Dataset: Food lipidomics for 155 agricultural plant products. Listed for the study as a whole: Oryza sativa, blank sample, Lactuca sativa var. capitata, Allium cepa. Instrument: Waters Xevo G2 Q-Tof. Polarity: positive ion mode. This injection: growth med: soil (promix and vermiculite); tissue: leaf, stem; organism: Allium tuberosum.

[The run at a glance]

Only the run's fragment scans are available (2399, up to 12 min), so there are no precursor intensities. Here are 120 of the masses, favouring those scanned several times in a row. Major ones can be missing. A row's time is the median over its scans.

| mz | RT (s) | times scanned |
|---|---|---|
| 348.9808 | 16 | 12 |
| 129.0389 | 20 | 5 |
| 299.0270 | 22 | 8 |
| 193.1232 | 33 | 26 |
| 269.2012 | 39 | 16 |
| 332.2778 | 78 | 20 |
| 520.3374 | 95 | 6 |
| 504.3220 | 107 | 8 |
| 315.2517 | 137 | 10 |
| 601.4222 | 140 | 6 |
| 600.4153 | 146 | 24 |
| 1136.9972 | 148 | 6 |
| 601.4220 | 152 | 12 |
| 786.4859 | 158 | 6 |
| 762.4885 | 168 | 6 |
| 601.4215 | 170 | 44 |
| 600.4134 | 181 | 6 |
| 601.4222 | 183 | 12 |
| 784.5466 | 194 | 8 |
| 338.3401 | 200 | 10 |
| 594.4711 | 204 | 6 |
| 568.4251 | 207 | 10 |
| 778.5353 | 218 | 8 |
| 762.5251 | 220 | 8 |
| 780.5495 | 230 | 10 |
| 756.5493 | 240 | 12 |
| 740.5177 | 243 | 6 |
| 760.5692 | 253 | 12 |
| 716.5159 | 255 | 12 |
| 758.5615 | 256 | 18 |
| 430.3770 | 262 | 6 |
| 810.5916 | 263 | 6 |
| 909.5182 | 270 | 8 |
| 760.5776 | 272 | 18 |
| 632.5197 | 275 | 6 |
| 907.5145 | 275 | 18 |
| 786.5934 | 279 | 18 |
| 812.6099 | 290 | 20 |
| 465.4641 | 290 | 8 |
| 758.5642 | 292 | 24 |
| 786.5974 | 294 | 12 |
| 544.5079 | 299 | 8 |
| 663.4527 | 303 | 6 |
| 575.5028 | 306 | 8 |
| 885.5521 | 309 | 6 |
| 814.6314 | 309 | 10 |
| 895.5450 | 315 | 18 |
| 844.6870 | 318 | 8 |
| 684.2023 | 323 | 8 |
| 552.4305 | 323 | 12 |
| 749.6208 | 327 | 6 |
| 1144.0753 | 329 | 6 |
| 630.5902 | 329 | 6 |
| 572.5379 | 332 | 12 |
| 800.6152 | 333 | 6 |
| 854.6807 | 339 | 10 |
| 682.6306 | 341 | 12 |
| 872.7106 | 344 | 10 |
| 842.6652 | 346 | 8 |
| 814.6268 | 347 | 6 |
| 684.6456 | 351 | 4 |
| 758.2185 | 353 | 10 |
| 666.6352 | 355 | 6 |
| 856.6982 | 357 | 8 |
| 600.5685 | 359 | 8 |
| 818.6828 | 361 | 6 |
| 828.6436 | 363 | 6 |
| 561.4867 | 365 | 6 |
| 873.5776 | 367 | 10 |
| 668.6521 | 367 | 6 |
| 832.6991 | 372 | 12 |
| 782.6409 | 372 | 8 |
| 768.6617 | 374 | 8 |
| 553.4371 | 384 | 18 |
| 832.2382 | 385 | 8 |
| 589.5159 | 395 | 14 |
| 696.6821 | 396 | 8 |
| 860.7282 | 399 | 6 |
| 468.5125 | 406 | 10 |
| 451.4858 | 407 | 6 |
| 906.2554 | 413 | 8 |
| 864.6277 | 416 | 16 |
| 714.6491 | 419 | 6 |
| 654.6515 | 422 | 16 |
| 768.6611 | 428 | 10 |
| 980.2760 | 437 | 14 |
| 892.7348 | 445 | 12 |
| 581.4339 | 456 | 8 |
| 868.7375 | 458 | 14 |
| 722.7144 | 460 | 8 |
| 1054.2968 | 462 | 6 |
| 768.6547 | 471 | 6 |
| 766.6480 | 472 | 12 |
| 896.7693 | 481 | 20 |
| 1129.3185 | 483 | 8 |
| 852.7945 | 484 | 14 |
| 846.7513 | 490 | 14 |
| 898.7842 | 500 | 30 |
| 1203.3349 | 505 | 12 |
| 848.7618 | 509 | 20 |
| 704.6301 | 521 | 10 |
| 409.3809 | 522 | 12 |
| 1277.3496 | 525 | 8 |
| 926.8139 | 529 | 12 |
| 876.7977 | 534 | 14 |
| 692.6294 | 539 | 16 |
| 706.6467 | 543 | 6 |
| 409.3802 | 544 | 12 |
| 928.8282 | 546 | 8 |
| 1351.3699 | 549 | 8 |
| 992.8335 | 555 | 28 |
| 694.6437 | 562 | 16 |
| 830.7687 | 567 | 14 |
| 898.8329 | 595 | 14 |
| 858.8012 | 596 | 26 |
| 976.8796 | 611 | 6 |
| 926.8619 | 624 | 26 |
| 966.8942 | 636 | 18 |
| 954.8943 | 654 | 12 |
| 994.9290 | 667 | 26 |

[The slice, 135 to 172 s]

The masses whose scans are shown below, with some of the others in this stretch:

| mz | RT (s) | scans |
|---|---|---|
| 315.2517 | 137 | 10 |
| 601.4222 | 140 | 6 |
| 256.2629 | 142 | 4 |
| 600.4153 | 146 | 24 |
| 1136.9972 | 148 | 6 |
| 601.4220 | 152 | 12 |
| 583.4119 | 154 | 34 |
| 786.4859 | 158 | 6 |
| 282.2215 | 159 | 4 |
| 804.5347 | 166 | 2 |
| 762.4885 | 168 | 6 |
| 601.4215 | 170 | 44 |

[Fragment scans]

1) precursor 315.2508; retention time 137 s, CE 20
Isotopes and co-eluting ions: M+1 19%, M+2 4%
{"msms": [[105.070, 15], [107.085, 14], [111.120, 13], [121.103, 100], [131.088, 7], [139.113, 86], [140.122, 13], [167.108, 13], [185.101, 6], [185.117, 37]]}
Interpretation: Formula C18H34O4, ion [M+H]+. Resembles Dibutyl sebacate (C(CCCCCC(=O)OCCCC)CCC(=O)OCCCC) but not peak for peak; possibly an isomer.
Peak formulas, by exact mass: 105.070 C8H9+; 107.085 C8H11+; 139.113 C9H15O+ loss of C9H20O3; 167.108 C10H15O2+; 185.117 C10H17O3+ loss of C8H18O

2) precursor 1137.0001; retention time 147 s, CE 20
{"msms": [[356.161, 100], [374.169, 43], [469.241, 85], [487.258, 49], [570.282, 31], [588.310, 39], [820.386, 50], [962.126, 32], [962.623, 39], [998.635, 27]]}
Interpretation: Reads as multiply charged ion. Another ion of the same compound would help confirm this. The spectrum may be mixed.

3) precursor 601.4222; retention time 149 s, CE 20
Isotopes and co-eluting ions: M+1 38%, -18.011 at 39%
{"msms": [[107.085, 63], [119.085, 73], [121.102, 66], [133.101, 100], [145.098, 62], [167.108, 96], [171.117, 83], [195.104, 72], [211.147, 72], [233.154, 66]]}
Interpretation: The ion is C40H57O4+. Class: Prenol lipids.
Structure candidates for C40H56O4 [M+H]+, most likely first: 9'-cis-neoxanthin, CC(C=C=C1C(C)(C)CC(O)CC1(C)O)=CC=CC(C)=CC=CC=C(C)C=CC=C(C)C=CC12OC1(C)CC(O)CC2(C)C, p=10%; violaxanthin, CC(C=CC=C(C)C=CC12OC1(C)CC(O)CC2(C)C)=CC=CC=C(C)C=CC=C(C)C=CC12OC1(C)CC(O)CC2(C)C, p=7%; Nostoxanthin, CC(C=CC=C(C)C=CC1=C(C)CC(O)C(O)C1(C)C)=CC=CC=C(C)C=CC=C(C)C=CC1=C(C)CC(O)C(O)C1(C)C, p=5%; beta-Carotene-3,4,3'4'-tetrol, CC(C=CC=C(C)C=CC1=C(C)C(O)C(O)CC1(C)C)=CC=CC=C(C)C=CC=C(C)C=CC1=C(C)C(O)C(O)CC1(C)C, p=4%; none of these, p=74%
Peak formulas, by exact mass: 107.085 C8H11+; 119.085 C9H11+; 133.101 C10H13+; 167.108 C10H15O2+; 171.117 C13H15+; 195.104 C11H15O3+; 211.147 C16H19+; 233.154 C15H21O2+

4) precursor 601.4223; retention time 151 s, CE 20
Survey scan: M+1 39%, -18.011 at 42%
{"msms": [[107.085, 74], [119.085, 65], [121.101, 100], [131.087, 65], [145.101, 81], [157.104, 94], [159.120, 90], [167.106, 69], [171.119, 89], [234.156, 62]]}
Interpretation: The ion is C40H57O4+. Class: Prenol lipids.
Peak formulas, by exact mass: 107.085 C8H11+; 119.085 C9H11+; 131.087 C10H11+; 145.101 C11H13+; 167.106 C10H15O2+

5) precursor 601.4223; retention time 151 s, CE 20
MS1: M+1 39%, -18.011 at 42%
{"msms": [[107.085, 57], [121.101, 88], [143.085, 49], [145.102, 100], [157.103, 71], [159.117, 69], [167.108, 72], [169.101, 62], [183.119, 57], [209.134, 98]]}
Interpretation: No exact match. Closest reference: Antheraxanthin, CC(C=CC=C(C)C=CC1=C(C)CC(O)CC1(C)C)=CC=CC=C(C)C=CC=C(C)C=CC12OC1(C)CC(O)CC2(C)C ([M+H]+ 585.4302), shifted by +15.9949 (+O). 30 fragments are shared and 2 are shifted. Formula C40H56O4, [M+H]+. Treat the relationship as a lead only.
Peak formulas, by exact mass: 107.085 C8H11+; 143.085 C11H11+; 145.102 C11H13+; 157.103 C12H13+; 159.117 C12H15+; 169.101 C13H13+; 209.134 C16H17+

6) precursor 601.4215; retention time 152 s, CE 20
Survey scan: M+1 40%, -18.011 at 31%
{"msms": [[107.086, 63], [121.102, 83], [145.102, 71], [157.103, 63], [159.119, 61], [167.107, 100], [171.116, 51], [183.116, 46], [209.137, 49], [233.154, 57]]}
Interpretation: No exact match. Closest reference: Zeaxanthin, CC(C=CC=C(C)C=CC1=C(C)CC(O)CC1(C)C)=CC=CC=C(C)C=CC=C(C)C=CC1=C(C)CC(O)CC1(C)C ([M+H]+ 569.4353), shifted by +31.9898 (+O2). 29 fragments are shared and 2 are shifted. Ion C40H57O4+, neutral C40H56O4. The scaffold is a hypothesis.
Peak formulas, by exact mass: 107.086 C8H11+; 145.102 C11H13+; 167.107 C10H15O2+; 171.116 C13H15+; 183.116 C14H15+; 233.154 C15H21O2+

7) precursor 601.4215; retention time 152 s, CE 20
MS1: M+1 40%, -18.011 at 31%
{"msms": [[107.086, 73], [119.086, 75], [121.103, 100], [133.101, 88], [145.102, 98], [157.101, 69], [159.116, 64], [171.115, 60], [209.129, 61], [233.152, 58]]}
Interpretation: The ion is C40H57O4+. Class: Prenol lipids.
Peak formulas, by exact mass: 107.086 C8H11+; 119.086 C9H11+; 133.101 C10H13+; 145.102 C11H13+; 157.101 C12H13+; 159.116 C12H15+; 233.152 C15H21O2+

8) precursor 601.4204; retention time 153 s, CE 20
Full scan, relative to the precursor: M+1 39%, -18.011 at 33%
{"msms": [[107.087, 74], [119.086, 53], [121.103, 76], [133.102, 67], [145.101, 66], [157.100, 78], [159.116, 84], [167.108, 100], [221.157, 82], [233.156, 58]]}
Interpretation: The ion is C40H57O4+. Class: Prenol lipids.
Peak formulas, by exact mass: 107.087 C8H11+; 119.086 C9H11+; 133.102 C10H13+; 145.101 C11H13+; 157.100 C12H13+; 159.116 C12H15+; 167.108 C10H15O2+; 233.156 C15H21O2+

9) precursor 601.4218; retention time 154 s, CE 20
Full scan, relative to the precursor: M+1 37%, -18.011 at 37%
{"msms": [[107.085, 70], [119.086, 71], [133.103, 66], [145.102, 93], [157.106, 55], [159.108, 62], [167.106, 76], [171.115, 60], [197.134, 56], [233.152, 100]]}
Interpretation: The ion is C40H57O4+.
Peak formulas, by exact mass: 107.085 C8H11+; 119.086 C9H11+; 145.102 C11H13+; 167.106 C10H15O2+; 171.115 C13H15+; 197.134 C15H17+; 233.152 C15H21O2+

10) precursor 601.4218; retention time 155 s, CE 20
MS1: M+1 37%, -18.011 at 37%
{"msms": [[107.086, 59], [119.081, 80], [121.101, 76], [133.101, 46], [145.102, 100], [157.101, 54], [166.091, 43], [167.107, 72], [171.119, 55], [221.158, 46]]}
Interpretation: The ion is C40H57O4+. Class: Prenol lipids.
Peak formulas, by exact mass: 107.086 C8H11+; 133.101 C10H13+; 145.102 C11H13+; 157.101 C12H13+; 167.107 C10H15O2+

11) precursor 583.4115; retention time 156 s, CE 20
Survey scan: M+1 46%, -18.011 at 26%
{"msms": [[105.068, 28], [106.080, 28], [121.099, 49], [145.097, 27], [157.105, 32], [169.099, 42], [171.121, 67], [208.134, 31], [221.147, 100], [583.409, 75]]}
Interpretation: The ion is C40H55O3+. Another ion of the same compound would help confirm this. Some main peaks are unassigned, so the spectrum may be mixed.

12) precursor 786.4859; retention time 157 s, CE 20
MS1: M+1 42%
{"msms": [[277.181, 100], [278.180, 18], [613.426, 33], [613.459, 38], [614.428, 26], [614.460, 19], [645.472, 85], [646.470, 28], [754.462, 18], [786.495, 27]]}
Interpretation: Neutral losses: CH4O to 754.462, C2H8NO4P to 645.472.

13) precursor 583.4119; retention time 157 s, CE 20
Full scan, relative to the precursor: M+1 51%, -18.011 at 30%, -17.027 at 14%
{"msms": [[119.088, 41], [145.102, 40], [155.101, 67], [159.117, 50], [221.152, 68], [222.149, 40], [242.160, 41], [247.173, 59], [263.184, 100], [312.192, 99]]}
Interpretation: The ion is C40H55O3+. Another ion of the same compound would help confirm this. Some main peaks are unassigned, so the spectrum may be mixed.

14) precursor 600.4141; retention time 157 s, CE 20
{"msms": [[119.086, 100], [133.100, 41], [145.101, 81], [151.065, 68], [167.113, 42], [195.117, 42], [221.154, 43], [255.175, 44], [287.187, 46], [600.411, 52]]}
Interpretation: No annotation.

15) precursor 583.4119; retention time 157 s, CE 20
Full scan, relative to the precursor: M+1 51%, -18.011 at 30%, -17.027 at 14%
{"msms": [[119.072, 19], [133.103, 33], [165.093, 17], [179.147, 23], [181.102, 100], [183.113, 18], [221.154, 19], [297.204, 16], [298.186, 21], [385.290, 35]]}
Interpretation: The ion is C40H55O3+. Another ion of the same compound would help confirm this.

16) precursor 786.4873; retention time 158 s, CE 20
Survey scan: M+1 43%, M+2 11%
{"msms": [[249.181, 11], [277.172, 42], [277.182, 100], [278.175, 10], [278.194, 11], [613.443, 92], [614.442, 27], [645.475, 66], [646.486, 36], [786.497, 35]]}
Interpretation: Best ion formula, uncertain: C41H73NO11P+.
Structure candidates for C41H72NO11P [M+H]+, most likely first: CCCCCC=CCC=CCCCCCCCC(=O)OC(COC(=O)CC=CCC1C(O)CC(O)C1C=CC(O)CCCCC)COP(=O)(O)OCCN, p=6%; CCCCCCC=CCCCCCCCC(=O)OCC(COP(=O)(O)OCCN)OC(=O)CCCC=CCC1C(O)CC(=O)C1C=CC(O)CCCCC, p=4%; CCCCCC=CCC=CCCCCCCCC(=O)OCC(COP(=O)(O)OCCN)OC(=O)CC=CCC1C(O)CC(O)C1C=CC(O)CCCCC, p=4%; CCC=CCC(O)C=CC1C2CC(OO2)C1CC=CCCCC(=O)OC(COC(=O)CCCCCCCCCCCCCCC)COP(=O)(O)OCCN, p=4%; none of these, p=82%
Peak formulas, by exact mass: 277.182 C17H25O3+; 278.194 C13H28NO5+; 645.475 C39H65O7+ loss of C2H8NO4P; 786.497 precursor

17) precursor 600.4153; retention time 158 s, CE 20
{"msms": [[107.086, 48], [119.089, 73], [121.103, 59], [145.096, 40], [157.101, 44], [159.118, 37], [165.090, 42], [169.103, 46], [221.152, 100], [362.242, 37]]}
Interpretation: By mass alone: 145.096 C6H13N2O2+, 107.086 C8H11+.

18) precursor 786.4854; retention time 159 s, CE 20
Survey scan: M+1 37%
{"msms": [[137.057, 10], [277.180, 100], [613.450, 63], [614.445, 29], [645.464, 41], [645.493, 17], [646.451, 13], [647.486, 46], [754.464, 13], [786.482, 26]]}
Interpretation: Neutral losses: CH4O to 754.464, C2H8NO4P to 645.464.

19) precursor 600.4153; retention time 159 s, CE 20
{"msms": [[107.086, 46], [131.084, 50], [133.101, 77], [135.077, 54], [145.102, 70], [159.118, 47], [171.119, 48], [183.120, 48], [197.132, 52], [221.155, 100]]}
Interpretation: No annotation.

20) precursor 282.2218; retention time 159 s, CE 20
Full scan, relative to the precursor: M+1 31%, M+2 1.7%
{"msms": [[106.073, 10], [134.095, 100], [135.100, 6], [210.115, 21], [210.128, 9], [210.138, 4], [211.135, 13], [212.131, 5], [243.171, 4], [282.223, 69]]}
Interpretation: Tentatively DBDPA, CC(C)(C)c1ccc(Nc2ccc(C(C)(C)C)cc2)cc1 or a related isomer (C20H27N, [M+H]+).
Structure candidates for C20H27N [M+H]+, most likely first: DBDPA, CC(C)(C)c1ccc(Nc2ccc(C(C)(C)C)cc2)cc1, p=44%; N-phenyl-4-(2,4,4-trimethylpentan-2-yl)aniline, CC(C)(C)CC(C)(C)c1ccc(Nc2ccccc2)cc1, p=15%; N-(3,4-diethylphenyl)-3,4-diethylaniline, CCc1ccc(Nc2ccc(CC)c(CC)c2)cc1CC, p=3%; none of these, p=38%
Peak formulas, by exact mass: 134.095 C9H12N+ loss of C11H16; 210.128 C15H16N+ loss of C5H12; 282.223 precursor

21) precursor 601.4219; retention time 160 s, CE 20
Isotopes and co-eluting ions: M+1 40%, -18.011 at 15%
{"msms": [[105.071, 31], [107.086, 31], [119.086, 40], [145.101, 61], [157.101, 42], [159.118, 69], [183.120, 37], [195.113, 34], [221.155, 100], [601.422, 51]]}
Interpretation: The ion is C40H57O4+.
Peak formulas, by exact mass: 105.071 C8H9+; 107.086 C8H11+; 119.086 C9H11+; 145.101 C11H13+; 157.101 C12H13+; 159.118 C12H15+; 221.155 C14H21O2+; 601.422 precursor

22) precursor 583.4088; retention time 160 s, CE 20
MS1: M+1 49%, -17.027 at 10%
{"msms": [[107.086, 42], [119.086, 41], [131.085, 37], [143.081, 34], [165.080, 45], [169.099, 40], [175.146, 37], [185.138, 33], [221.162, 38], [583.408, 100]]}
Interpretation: The ion is C40H55O3+. Another ion of the same compound would help confirm this.

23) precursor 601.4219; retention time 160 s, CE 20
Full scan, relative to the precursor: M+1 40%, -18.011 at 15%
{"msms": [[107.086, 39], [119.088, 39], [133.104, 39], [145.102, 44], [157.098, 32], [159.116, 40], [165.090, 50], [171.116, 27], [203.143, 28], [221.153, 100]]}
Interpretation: The ion is C40H57O4+. Class: Prenol lipids.
Peak formulas, by exact mass: 107.086 C8H11+; 145.102 C11H13+; 159.116 C12H15+; 165.090 C10H13O2+; 171.116 C13H15+; 203.143 C14H19O+; 221.153 C14H21O2+

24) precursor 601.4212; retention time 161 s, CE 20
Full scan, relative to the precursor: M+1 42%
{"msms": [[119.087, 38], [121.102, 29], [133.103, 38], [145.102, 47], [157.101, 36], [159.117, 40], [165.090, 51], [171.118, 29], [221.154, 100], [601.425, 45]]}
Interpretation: The ion is C40H57O4+.
Peak formulas, by exact mass: 119.087 C9H11+; 133.103 C10H13+; 145.102 C11H13+; 157.101 C12H13+; 159.117 C12H15+; 165.090 C10H13O2+; 171.118 C13H15+; 221.154 C14H21O2+; 601.425 precursor

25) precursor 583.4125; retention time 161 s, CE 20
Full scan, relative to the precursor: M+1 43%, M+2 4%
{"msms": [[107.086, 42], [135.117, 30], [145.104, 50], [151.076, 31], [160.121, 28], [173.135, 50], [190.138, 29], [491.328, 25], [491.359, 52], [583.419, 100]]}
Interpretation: Best ion formula, uncertain: C40H55O3+. Some main peaks are unassigned, so the spectrum may be mixed.

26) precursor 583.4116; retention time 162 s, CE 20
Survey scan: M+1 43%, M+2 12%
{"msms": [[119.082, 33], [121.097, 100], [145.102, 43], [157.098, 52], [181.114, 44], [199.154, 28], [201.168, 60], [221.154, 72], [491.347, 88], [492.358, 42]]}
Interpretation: Best ion formula, uncertain: C40H55O3+.

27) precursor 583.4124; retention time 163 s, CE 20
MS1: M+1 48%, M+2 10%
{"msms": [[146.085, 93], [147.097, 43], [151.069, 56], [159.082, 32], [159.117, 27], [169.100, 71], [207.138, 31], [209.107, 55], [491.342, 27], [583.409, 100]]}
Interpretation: Best ion formula, uncertain: C40H55O3+. This scan alone may not settle the call. Some main peaks are unassigned, so the spectrum may be mixed.

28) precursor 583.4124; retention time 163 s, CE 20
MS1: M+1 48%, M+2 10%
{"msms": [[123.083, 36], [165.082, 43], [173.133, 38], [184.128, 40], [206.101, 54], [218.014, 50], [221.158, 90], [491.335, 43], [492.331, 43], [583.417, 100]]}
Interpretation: Best ion formula, uncertain: C40H55O3+. Another ion of the same compound would help confirm this. Some main peaks are unassigned, so the spectrum may be mixed.

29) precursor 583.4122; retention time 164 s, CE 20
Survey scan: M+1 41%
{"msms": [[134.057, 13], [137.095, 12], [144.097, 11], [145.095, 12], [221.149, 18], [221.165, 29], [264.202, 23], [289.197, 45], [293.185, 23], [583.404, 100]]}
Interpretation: By mass alone: 145.095 C6H13N2O2+.

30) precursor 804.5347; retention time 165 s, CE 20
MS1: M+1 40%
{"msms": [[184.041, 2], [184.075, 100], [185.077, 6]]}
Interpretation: Best ion formula, uncertain: C42H79NO11P+.

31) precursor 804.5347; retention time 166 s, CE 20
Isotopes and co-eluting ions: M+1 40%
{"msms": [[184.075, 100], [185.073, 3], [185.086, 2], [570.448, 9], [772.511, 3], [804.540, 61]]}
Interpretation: Best ion formula, uncertain: C42H79NO11P+. This scan alone may not settle the call.
Peak formulas, by exact mass: 570.448 C29H65NO7P+; 804.540 precursor

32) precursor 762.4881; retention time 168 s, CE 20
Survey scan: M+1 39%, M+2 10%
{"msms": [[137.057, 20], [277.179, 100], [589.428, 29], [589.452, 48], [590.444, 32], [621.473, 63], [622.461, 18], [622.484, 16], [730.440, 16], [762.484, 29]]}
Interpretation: A weak lead: PE 34:3;O3, C39H72NO11P, [M+H]+.
Peak formulas, by exact mass: 277.179 C17H25O3+; 589.452 C36H61O6+; 590.444 C35H60NO6+; 621.473 C37H65O7+ loss of C2H8NO4P; 762.484 precursor

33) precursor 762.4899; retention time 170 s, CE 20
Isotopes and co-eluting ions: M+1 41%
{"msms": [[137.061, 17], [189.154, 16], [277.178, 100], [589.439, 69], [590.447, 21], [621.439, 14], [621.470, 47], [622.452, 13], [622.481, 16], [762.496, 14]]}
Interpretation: A weak lead: PE 34:3;O3, C39H72NO11P, [M+H]+.
Peak formulas, by exact mass: 137.061 C8H9O2+; 277.178 C17H25O3+; 621.439 C36H61O8+; 621.470 C37H65O7+ loss of C2H8NO4P; 622.481 C33H69NO7P+ loss of C6H4O4; 762.496 precursor

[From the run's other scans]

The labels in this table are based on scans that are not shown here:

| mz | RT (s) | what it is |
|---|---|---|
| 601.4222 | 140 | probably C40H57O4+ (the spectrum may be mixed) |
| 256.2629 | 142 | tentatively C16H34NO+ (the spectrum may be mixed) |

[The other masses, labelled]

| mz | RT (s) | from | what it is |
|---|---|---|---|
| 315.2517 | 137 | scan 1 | tentatively Dibutyl sebacate or an isomer, C18H34O4 [M+H]+, usually a lab contaminant |
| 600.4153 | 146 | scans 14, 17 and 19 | unlabelled |
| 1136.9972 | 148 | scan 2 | probably a multiply charged ion |
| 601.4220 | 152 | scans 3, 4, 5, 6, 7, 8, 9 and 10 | probably C40H56O4 [M+H]+ |
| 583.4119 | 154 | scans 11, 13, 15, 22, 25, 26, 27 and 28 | probably C40H55O3+ (the spectrum may be mixed) |
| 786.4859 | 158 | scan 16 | tentatively C41H73NO11P+ |
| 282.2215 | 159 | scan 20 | tentatively DBDPA or an isomer, C20H27N [M+H]+, usually a lab contaminant |
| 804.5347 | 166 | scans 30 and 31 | tentatively C42H79NO11P+ |
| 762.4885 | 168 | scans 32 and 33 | tentatively PE 34:3;O3, C39H72NO11P [M+H]+ |
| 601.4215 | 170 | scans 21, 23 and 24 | C40H57O4+ |